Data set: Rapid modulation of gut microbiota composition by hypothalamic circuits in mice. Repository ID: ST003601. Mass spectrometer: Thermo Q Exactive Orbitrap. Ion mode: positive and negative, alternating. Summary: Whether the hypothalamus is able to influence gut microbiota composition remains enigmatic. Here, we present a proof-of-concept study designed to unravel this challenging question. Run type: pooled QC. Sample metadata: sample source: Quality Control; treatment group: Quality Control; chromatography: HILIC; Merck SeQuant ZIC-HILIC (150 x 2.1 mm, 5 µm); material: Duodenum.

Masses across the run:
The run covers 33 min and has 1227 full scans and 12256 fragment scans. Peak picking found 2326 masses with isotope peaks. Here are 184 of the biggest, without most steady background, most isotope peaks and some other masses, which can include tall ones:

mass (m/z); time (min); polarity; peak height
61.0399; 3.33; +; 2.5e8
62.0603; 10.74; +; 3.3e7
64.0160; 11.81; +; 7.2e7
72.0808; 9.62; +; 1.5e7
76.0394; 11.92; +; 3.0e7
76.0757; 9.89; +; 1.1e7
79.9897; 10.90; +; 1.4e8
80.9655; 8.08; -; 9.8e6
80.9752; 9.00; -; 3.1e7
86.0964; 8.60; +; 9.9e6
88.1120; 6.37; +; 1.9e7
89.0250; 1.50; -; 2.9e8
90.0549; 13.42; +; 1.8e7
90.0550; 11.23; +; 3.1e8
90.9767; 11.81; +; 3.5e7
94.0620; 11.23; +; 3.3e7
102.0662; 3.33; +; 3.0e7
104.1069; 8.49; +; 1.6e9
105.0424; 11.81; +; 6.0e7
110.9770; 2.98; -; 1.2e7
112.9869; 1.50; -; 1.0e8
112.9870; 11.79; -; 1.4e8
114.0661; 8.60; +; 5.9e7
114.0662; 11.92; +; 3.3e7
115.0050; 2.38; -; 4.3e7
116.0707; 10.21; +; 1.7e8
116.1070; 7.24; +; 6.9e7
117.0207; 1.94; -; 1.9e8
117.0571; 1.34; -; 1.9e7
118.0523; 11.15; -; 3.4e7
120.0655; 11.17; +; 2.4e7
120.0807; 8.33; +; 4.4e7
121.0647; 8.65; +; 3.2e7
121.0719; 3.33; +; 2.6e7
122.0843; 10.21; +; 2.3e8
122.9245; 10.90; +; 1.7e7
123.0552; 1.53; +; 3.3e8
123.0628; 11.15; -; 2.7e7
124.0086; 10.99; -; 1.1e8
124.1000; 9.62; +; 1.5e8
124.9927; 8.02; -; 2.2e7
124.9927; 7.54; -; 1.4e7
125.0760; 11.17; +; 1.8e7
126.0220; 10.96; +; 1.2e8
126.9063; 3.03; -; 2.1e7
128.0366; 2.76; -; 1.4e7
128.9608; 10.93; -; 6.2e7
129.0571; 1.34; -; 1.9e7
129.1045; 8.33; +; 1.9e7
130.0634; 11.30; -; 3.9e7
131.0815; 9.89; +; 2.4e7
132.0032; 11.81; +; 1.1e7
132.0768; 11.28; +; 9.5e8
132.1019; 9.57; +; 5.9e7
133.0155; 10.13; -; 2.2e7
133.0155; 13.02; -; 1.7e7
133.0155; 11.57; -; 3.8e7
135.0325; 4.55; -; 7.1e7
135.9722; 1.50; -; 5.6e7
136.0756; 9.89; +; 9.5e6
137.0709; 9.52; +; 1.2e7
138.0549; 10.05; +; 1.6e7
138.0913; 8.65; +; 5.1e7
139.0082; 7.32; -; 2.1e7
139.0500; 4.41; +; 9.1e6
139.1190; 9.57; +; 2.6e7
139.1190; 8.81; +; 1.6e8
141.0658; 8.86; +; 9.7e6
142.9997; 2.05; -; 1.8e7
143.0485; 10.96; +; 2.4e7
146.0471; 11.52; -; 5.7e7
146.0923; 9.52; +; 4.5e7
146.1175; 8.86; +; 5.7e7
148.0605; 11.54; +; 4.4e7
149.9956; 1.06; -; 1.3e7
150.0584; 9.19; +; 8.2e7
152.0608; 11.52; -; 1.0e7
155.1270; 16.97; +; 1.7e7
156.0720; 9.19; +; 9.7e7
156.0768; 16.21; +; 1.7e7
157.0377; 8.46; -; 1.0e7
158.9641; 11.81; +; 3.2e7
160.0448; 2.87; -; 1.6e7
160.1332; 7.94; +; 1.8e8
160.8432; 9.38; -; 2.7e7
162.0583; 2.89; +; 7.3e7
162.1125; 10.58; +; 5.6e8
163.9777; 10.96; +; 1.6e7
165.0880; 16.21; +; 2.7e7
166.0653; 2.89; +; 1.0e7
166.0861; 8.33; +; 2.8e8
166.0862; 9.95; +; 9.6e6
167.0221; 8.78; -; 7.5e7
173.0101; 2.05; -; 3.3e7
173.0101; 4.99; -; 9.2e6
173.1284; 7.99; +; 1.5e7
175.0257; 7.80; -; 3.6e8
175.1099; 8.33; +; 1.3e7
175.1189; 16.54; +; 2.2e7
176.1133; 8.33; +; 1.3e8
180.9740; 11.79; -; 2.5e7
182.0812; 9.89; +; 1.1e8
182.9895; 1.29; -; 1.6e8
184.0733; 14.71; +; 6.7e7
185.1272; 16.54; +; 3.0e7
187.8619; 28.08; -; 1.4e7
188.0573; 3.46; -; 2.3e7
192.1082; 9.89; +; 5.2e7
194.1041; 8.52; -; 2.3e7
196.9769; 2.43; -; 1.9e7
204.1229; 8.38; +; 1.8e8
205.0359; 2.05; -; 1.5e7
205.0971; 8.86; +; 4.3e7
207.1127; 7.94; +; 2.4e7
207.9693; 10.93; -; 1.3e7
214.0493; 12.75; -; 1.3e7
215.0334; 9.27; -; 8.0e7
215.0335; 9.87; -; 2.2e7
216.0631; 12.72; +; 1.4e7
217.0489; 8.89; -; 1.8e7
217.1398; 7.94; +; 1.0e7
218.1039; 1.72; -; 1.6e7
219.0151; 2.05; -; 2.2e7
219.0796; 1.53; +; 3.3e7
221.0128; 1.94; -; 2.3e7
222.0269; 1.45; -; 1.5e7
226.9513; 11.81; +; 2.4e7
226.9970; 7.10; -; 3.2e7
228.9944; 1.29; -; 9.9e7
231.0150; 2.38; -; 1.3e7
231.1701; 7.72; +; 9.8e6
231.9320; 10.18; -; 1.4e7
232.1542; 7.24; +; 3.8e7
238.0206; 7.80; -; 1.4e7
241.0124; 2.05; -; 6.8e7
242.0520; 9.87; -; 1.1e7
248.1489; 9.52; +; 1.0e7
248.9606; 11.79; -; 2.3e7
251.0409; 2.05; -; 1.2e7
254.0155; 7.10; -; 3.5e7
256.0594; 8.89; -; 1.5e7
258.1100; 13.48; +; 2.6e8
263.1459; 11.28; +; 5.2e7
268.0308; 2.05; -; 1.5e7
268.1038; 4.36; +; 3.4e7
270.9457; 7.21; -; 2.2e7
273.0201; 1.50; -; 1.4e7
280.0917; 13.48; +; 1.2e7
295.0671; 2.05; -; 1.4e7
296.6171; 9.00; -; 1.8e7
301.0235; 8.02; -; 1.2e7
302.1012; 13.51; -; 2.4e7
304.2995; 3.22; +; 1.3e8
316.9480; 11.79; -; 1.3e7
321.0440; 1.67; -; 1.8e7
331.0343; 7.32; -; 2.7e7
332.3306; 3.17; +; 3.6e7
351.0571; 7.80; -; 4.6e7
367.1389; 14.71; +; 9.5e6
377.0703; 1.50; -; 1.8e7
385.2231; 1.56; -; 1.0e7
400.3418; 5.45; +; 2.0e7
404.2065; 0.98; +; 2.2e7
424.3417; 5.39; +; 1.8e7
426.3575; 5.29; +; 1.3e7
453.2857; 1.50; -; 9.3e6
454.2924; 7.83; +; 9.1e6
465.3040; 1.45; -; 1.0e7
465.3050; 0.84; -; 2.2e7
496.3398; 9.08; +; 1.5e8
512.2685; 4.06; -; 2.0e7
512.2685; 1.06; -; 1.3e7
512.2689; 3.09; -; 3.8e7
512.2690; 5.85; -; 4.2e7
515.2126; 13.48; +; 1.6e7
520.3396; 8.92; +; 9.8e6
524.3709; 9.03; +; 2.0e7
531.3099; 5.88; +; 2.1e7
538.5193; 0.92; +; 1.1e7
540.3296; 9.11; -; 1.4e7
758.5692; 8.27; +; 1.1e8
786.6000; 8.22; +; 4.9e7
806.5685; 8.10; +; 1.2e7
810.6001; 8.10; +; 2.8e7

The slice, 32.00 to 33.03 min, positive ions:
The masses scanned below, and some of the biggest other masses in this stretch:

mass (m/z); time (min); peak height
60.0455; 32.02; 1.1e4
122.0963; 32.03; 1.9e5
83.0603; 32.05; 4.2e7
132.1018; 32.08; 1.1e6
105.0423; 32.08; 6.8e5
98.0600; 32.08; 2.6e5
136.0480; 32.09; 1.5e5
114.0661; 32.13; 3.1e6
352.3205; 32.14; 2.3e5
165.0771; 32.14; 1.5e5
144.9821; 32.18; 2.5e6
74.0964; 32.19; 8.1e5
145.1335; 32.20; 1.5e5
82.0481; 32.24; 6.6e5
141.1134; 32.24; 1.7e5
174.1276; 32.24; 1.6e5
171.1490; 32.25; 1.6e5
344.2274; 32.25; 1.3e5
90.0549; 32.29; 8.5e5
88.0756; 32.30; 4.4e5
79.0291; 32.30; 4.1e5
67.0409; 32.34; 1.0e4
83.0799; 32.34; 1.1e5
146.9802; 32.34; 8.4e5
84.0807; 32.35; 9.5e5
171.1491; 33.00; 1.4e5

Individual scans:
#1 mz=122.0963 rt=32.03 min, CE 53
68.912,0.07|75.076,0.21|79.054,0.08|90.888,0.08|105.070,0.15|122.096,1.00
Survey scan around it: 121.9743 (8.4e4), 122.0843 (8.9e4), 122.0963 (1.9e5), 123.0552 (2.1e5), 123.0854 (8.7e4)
Composition C8H12N+; not identified further. The spectrum may be mixed.

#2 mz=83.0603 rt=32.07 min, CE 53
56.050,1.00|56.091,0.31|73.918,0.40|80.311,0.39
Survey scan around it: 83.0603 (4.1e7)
Composition C4H7N2+; not identified further. A better scan would help confirm this. Some main peaks are unassigned, so the spectrum may be mixed.

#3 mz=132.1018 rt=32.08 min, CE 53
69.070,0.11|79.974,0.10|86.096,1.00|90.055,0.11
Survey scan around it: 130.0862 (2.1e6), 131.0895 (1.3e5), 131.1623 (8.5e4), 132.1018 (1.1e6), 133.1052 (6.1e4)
[M+H]+ of C6H13NO2; a weak lead is Leucine, CC(C)CC(N)C(=O)O or something close to it. Likely class: Carboxylic acids and derivatives.
Peak formulas, by exact mass:
  69.070: C5H9+ (CH5NO2 lost)
  86.096: C5H12N+ (CH2O2 lost)
  90.055: C3H8NO2+ (C3H6 lost)
Candidates for C6H13NO2 [M+H]+, with the chance of each:
  Leucine, CC(C)CC(N)C(=O)O, p=0.39
  Isoleucine, CCC(C)C(N)C(=O)O, p=0.10
  something else, p=0.51

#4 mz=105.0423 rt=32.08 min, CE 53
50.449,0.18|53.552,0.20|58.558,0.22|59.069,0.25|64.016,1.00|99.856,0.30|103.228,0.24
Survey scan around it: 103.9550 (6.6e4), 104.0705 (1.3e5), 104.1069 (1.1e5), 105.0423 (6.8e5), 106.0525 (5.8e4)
Best ion formula, uncertain: C4H6N2Na+. Some main peaks are unassigned, so the spectrum may be mixed.

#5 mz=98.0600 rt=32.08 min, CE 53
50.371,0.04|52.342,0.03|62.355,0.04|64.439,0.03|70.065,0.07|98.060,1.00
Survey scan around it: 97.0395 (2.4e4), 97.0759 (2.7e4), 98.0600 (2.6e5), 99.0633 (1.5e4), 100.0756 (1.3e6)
Composition C5H8NO+; not identified further. A better scan would help confirm this.

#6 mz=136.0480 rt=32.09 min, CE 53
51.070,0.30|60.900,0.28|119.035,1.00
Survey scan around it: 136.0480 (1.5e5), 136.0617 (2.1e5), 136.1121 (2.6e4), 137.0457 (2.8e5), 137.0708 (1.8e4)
Composition C4H7N3NaO+; not identified further. Another ion of the same compound would help confirm this. The spectrum may be mixed.

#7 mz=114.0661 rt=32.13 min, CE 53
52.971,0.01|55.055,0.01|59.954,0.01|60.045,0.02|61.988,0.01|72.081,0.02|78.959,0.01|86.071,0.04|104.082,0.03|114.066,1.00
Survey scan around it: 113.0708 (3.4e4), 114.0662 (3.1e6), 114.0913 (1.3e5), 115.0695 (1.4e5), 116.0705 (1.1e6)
[M+H]+ of C4H7N3O; a weak lead is Creatinine, CN1CC(=O)NC1=N or something close to it.

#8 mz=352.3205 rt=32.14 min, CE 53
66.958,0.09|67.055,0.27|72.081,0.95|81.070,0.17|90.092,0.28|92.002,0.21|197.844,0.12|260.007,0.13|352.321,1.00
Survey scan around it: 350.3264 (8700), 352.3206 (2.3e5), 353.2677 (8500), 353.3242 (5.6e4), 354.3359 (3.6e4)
[M+H]+ of C22H41NO2; a weak lead is 2-(dimethylamino)ethyl (9Z,12Z)-octadeca-9,12-dienoate, CCCCCC=CCC=CCCCCCCCC(=O)OCCN(C)C or something close to it. Likely class: Fatty Acyls.
Peak formulas, by exact mass:
  67.055: C5H7+
  72.081: C4H10N+
  81.070: C6H9+
  90.092: C4H12NO+
  352.321: C22H42NO2+ (precursor)

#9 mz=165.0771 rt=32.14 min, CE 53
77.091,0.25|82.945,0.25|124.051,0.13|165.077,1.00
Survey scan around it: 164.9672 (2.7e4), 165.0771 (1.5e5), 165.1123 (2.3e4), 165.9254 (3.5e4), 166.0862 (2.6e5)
Composition C7H9N4O+; not identified further. A better scan would help confirm this.

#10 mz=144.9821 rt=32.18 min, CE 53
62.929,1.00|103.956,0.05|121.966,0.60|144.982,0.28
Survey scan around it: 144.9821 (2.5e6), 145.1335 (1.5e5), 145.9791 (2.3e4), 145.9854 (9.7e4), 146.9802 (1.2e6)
Likely inorganic or metal-containing ion.

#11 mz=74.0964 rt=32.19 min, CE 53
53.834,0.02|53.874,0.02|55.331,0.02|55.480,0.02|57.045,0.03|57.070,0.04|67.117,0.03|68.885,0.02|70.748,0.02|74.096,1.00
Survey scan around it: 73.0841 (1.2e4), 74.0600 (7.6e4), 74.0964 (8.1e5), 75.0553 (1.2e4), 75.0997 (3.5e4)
Composition C4H12N+; not identified further.

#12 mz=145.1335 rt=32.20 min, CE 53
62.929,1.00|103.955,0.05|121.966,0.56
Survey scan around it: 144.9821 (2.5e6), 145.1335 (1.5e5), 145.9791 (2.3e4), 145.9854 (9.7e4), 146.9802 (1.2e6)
Composition C7H17N2O+; not identified further. Another ion of the same compound would help confirm this. Some main peaks are unassigned, so the spectrum may be mixed. The spectrum may be mixed.

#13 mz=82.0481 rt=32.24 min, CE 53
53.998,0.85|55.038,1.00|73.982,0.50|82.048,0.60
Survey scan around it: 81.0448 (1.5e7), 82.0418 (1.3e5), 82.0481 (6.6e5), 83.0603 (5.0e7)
Composition C4H5N2+; not identified further. What was isolated is the M+1 isotope of that ion.

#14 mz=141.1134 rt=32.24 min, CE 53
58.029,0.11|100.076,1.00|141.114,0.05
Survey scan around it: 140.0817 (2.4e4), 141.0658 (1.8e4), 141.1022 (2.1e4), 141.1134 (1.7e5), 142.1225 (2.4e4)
Best ion formula, uncertain: C6H13N4+.

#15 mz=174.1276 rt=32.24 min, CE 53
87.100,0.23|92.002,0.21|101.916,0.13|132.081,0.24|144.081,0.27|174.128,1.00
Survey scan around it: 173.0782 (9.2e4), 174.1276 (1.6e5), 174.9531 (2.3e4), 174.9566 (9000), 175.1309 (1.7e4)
Likely formula C12H15N ([M+H]+, ion C12H16N+).

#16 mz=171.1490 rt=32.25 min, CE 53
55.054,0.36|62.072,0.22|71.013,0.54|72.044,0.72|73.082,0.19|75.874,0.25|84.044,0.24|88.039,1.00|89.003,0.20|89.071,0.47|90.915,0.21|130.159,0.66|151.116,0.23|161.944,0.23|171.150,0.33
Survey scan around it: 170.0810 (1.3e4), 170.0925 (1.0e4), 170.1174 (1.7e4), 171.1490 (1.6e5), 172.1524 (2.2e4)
Composition C9H19N2O+; not identified further. A better scan would help confirm this. Some main peaks are unassigned, so the spectrum may be mixed.

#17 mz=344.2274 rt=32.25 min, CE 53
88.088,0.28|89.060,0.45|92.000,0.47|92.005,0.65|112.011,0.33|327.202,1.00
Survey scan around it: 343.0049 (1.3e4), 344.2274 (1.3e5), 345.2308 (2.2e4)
Tentatively heptaethylene glycol, OCCOCCOCCOCCOCCOCCOCCO (C14H30O8, [M+NH4]+).
Peak formulas, by exact mass:
  89.060: C4H9O2+
  327.202: C14H31O8+ (NH3 lost)
Candidates for C14H30O8 [M+NH4]+, with the chance of each:
  heptaethylene glycol, OCCOCCOCCOCCOCCOCCOCCO, p=0.57
  something else, p=0.43

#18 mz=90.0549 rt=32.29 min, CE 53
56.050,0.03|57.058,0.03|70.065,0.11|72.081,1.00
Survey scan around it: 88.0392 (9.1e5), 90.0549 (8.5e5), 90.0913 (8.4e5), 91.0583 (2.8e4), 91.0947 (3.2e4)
Composition C3H8NO2+; not identified further. Some main peaks are unassigned, so the spectrum may be mixed. The spectrum may be mixed.

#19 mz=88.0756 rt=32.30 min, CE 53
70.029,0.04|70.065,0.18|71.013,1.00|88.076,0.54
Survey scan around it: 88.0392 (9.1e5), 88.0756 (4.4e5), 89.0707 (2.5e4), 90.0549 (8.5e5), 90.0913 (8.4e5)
Composition C4H10NO+; not identified further. A better scan would help confirm this. Some main peaks are unassigned, so the spectrum may be mixed. The spectrum may be mixed.

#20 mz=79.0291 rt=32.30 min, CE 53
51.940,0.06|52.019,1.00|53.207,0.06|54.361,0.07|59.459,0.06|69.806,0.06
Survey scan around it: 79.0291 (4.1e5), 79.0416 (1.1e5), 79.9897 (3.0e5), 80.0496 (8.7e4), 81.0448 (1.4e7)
Likely formula C4H2N2 ([M+H]+, ion C4H3N2+). A better scan would help confirm this.
Peak formulas, by exact mass:
  52.019: C3H2N+ (HCN lost)
Candidates for C4H2N2 [M+H]+, with the chance of each:
  fumaronitrile, N#CC=CC#N, p=0.38
  2-methylidenepropanedinitrile, C=C(C#N)C#N, p=0.05
  something else, p=0.57

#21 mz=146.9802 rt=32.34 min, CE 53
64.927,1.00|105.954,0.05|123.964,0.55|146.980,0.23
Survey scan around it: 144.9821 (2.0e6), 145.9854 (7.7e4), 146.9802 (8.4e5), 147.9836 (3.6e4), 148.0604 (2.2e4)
Likely inorganic or metal-containing ion.

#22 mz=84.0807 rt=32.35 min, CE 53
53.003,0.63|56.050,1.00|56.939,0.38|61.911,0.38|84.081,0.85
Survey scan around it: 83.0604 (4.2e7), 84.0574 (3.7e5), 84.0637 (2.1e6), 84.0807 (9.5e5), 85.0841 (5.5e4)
Likely formula C5H9N ([M+H]+, ion C5H10N+). The spectrum may be mixed.

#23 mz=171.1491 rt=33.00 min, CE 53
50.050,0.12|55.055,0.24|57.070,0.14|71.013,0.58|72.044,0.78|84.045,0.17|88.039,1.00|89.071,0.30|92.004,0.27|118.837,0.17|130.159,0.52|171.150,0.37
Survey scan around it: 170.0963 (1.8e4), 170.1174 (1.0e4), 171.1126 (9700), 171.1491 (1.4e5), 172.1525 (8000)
Composition C9H19N2O+; not identified further. A better scan would help confirm this. Some main peaks are unassigned, so the spectrum may be mixed.

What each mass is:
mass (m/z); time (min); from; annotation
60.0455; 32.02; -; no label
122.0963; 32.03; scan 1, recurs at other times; probably C8H12N+ (the spectrum may be mixed) (perhaps background, or a peak's tail)
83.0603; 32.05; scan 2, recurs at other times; probably C4H7N2+ (the spectrum may be mixed) (perhaps background, or a peak's tail)
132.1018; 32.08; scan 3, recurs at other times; tentatively Leucine or an isomer, C6H13NO2 [M+H]+ (perhaps background, or a peak's tail)
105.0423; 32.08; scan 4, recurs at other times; tentatively C4H6N2Na+ (the spectrum may be mixed) (perhaps background, or a peak's tail)
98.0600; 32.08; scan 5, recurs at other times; probably C5H8NO+ (perhaps background, or a peak's tail)
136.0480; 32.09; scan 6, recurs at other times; probably C4H7N3NaO+ (the spectrum may be mixed) (perhaps background, or a peak's tail)
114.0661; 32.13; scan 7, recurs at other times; tentatively Creatinine or an isomer, C4H7N3O [M+H]+ (perhaps background, or a peak's tail)
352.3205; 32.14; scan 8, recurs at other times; tentatively 2-(dimethylamino)ethyl (9Z,12Z)-octadeca-9,12-dienoate or an isomer, C22H41NO2 [M+H]+ (perhaps background, or a peak's tail)
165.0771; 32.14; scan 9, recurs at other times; probably C7H9N4O+ (perhaps background, or a peak's tail)
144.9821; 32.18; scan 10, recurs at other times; probably an inorganic or metal-containing ion (perhaps background, or a peak's tail)
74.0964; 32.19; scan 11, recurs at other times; probably C4H12N+ (perhaps background, or a peak's tail)
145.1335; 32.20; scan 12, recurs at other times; probably C7H17N2O+ (the spectrum may be mixed) (perhaps background, or a peak's tail)
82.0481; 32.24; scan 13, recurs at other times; perhaps an isotope peak of C4H5N2+ (perhaps background, or a peak's tail)
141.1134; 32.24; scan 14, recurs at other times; tentatively C6H13N4+ (perhaps background, or a peak's tail)
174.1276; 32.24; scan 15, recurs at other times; probably C12H15N [M+H]+ (perhaps background, or a peak's tail)
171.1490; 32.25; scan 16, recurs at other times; probably C9H19N2O+ (the spectrum may be mixed) (perhaps background, or a peak's tail)
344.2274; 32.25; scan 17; tentatively heptaethylene glycol, C14H30O8 [M+NH4]+, usually a lab contaminant
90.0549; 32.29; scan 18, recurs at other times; probably C3H8NO2+ (the spectrum may be mixed) (perhaps background, or a peak's tail)
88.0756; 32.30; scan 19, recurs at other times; probably C4H10NO+ (the spectrum may be mixed) (perhaps background, or a peak's tail)
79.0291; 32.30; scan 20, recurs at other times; probably C4H2N2 [M+H]+ (perhaps background, or a peak's tail)
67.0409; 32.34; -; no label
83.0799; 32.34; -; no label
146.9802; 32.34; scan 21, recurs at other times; probably an inorganic or metal-containing ion (perhaps background, or a peak's tail)
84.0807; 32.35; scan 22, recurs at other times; probably C5H9N [M+H]+ (the spectrum may be mixed) (perhaps background, or a peak's tail)
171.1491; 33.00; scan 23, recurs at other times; probably C9H19N2O+ (the spectrum may be mixed) (perhaps background, or a peak's tail)